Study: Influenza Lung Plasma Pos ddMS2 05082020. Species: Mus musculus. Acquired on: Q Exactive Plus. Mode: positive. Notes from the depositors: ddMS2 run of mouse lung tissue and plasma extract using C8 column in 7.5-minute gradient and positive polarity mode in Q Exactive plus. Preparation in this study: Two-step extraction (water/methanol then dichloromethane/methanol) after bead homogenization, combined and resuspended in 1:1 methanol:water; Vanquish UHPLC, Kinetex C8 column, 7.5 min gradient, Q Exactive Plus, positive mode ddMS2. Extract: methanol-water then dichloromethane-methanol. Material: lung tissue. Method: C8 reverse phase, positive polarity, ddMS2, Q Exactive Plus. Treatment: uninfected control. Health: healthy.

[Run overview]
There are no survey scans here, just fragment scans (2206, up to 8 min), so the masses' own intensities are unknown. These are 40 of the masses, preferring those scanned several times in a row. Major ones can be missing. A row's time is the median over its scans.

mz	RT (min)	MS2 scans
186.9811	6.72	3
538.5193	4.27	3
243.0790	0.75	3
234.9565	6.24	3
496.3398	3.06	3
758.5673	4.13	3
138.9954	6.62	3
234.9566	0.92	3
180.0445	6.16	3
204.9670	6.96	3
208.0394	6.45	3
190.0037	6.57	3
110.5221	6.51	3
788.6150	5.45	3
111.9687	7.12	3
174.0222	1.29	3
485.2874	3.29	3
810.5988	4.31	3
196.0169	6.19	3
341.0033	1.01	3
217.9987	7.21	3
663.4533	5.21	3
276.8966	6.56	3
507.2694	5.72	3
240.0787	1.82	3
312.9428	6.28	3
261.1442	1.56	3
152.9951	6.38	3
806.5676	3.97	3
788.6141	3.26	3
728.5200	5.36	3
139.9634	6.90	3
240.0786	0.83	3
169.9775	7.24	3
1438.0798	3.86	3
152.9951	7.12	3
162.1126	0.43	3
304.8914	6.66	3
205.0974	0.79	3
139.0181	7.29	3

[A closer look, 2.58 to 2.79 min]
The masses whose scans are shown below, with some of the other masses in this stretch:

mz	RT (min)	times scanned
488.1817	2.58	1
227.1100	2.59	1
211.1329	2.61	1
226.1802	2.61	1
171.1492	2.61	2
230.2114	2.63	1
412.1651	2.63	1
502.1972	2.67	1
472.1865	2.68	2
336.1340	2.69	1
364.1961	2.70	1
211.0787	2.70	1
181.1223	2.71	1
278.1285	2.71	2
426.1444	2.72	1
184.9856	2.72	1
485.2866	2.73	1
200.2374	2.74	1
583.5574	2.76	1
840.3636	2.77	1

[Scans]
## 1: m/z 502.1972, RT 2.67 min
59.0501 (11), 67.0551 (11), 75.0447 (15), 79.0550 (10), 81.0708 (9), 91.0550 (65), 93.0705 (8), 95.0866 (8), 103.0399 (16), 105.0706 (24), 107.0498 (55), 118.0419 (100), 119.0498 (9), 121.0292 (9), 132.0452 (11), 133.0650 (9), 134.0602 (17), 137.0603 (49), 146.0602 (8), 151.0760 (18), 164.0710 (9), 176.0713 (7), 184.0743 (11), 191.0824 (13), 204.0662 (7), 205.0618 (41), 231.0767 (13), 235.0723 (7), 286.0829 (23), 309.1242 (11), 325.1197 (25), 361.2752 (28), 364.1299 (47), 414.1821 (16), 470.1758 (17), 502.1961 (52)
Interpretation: Low-mass fragments fit 107.0498 C7H7O+, 105.0706 C8H9+, 103.0399 C4H7O3+, 95.0866 C7H11+, 93.0705 C7H9+, 91.0550 C7H7+, 81.0708 C6H9+, 79.0550 C6H7+, 75.0447 C3H7O2+, 67.0551 C5H7+, 59.0501 C3H7O+. Tentative formulas, best first: C28H28N3O6+ 0.31. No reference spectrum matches.

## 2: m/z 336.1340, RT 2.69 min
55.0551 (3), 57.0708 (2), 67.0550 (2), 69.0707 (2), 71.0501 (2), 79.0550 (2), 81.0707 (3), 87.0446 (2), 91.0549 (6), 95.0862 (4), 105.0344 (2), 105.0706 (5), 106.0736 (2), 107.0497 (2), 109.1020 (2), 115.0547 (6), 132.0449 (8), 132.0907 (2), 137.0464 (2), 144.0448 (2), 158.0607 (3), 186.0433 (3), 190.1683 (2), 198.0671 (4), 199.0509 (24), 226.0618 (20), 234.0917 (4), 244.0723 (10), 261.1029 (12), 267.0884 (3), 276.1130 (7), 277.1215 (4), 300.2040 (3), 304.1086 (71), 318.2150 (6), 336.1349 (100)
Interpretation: Ion formula probably C19H18N3O3+.
Peak assignments: 336.1349 precursor | 304.1086 C18H14N3O2+ (loss of CH4O) | 261.1029 C17H13N2O+ (loss of C2H5NO2) | 244.0723 C12H10N3O3+ (loss of C7H8) | 234.0917 C16H12NO+ | 226.0618 C12H8N3O2+ | 199.0509 C11H7N2O2+ | 198.0671 C11H8N3O+ | 158.0607 C10H8NO+ | 132.0449 C8H6NO+ | 115.0547 C9H7+ | 105.0706 C8H9+ | 95.0862 C7H11+ | 91.0549 C7H7+ | 81.0707 C6H9+ | 55.0551 C4H7+

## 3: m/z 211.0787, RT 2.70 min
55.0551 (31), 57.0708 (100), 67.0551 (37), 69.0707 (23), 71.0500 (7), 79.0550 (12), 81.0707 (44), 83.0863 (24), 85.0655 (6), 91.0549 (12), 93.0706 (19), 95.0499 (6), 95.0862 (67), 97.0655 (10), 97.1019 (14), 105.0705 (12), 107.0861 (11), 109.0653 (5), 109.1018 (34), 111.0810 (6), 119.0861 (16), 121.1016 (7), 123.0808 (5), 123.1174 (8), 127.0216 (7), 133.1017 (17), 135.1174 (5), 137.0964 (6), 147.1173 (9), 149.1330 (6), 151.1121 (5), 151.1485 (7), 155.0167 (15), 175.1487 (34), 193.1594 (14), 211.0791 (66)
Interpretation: Ion formula probably C11H15O2S+.
Peak assignments: 211.0791 precursor | 155.0167 C7H7O2S+ (loss of C4H8) | 151.1121 C10H15O+ (loss of COS) | 147.1173 C11H15+ (loss of O2S) | 137.0964 C9H13O+ (loss of C2H2OS) | 135.1174 C10H15+ (loss of CO2S) | 133.1017 C10H13+ (loss of CH2O2S) | 127.0216 C6H7OS+ (loss of C5H8O) | 123.1174 C9H15+ (loss of C2O2S) | 123.0808 C8H11O+ (loss of C3H4OS) | 121.1016 C9H13+ (loss of C2H2O2S) | 119.0861 C9H11+ (loss of C2H4O2S) | 111.0810 C7H11O+ (loss of C4H4OS) | 109.1018 C8H13+ | 109.0653 C7H9O+ | 107.0861 C8H11+ | 105.0705 C8H9+ | 97.1019 C7H13+ | 97.0655 C6H9O+ | 95.0862 C7H11+ | 95.0499 C6H7O+ | 93.0706 C7H9+ | 91.0549 C7H7+ | 85.0655 C5H9O+ | 83.0863 C6H11+ | 81.0707 C6H9+ | 79.0550 C6H7+ | 71.0500 C4H7O+ | 69.0707 C5H9+ | 67.0551 C5H7+ | 57.0708 C4H9+ | 55.0551 C4H7+

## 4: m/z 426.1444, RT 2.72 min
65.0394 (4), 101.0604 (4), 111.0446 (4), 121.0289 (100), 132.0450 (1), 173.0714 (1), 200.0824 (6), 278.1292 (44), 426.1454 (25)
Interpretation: Likely formula C25H19N3O4 ([M+H]+, ion C25H20N3O4+).
Chance of each structure for C25H19N3O4 [M+H]+: 20% O=C(Nc1ncc(-c2ccc(O)cc2)nc1Cc1ccccc1)C(=O)c1ccc(O)cc1 (in silico) | 80% other
Peak assignments: 426.1454 precursor | 200.0824 C11H10N3O+ | 121.0289 C7H5O2+ | 101.0604 C5H9O2+

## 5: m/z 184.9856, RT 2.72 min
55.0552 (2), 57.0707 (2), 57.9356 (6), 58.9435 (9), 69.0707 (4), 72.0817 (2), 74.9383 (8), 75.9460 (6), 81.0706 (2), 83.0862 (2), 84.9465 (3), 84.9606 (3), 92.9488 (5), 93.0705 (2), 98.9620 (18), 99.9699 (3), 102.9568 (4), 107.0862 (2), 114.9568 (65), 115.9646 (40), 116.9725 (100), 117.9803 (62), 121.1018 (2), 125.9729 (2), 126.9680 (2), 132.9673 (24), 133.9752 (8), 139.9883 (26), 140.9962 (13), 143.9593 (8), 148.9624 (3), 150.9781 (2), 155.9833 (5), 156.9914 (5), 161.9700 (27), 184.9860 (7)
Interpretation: Likely inorganic or metal-containing ion.

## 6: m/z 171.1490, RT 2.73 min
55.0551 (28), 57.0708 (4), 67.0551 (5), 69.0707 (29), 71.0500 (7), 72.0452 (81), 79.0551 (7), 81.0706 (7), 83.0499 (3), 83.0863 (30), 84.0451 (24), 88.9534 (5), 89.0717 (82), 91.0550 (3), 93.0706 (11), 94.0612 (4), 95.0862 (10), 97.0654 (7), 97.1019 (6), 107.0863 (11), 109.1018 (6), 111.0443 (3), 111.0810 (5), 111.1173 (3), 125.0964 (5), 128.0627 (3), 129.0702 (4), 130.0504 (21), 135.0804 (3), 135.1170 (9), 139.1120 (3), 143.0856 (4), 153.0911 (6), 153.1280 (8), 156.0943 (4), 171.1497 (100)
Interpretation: Tentatively 3-Cyclohexyl-1,1-dimethylurea, CN(C)C(=O)NC1CCCCC1 (C9H18N2O, [M+H]+).
Chance of each structure for C9H18N2O [M+H]+: 57% 3-Cyclohexyl-1,1-dimethylurea, CN(C)C(=O)NC1CCCCC1 | 43% other
Peak assignments: 171.1497 precursor | 125.0964 C8H13O+ (loss of CH6N2) | 111.1173 C8H15+ (loss of CH4N2O) | 111.0810 C7H11O+ (loss of C2H8N2) | 109.1018 C8H13+ (loss of CH6N2O) | 107.0863 C8H11+ | 97.1019 C7H13+ (loss of C2H6N2O) | 97.0654 C6H9O+ (loss of C3H10N2) | 95.0862 C7H11+ (loss of C2H8N2O) | 93.0706 C7H9+ | 91.0550 C7H7+ | 89.0717 C3H9N2O+ (loss of C6H10) | 84.0451 C4H6NO+ (loss of C5H13N) | 83.0863 C6H11+ (loss of C3H8N2O) | 83.0499 C5H7O+ (loss of C4H12N2) | 81.0706 C6H9+ (loss of C3H10N2O) | 79.0551 C6H7+ | 72.0452 C3H6NO+ (loss of C6H13N) | 71.0500 C4H7O+ | 69.0707 C5H9+ | 67.0551 C5H7+ | 57.0708 C4H9+ | 55.0551 C4H7+

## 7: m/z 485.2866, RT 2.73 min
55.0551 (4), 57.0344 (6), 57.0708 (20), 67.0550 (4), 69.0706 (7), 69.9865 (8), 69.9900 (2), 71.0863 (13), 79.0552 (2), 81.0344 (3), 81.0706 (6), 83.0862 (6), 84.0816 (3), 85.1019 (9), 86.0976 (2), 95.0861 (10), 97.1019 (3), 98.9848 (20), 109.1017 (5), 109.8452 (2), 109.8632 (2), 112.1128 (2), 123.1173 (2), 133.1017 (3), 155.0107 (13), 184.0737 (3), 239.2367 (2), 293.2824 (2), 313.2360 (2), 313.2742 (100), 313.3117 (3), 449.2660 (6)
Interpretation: Ion formula C22H46O9P+; adduct and structure open.

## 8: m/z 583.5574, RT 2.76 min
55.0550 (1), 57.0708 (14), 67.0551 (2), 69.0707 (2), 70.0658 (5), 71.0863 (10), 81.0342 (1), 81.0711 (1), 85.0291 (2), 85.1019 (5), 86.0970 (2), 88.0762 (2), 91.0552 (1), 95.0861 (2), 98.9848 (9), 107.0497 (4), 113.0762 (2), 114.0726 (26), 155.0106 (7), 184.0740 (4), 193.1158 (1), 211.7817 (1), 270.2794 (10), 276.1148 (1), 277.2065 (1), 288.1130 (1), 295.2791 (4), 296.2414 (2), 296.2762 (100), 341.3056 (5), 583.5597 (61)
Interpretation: Low-mass fragments fit 71.0863 C5H11+, 57.0708 C4H9+. No confident formula. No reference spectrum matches.

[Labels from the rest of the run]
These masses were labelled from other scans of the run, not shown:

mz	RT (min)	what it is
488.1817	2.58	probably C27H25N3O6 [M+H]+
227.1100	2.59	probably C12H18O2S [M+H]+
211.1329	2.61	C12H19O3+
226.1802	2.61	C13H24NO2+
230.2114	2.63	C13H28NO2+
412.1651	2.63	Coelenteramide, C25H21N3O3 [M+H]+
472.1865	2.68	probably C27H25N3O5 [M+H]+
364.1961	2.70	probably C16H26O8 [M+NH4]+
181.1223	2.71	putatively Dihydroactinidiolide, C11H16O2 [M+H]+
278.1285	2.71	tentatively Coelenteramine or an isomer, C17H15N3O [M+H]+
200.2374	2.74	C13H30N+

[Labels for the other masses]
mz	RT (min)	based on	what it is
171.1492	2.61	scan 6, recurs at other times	tentatively 3-Cyclohexyl-1,1-dimethylurea, C9H18N2O [M+H]+ (perhaps background, or a peak's tail)
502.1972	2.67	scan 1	unassigned
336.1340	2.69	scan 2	tentatively C19H18N3O3+
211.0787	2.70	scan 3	tentatively C11H15O2S+
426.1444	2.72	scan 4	probably C25H19N3O4 [M+H]+
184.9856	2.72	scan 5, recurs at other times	probably an inorganic or metal-containing ion (perhaps background, or a peak's tail)
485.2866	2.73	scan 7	probably C22H46O9P+
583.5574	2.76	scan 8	unassigned
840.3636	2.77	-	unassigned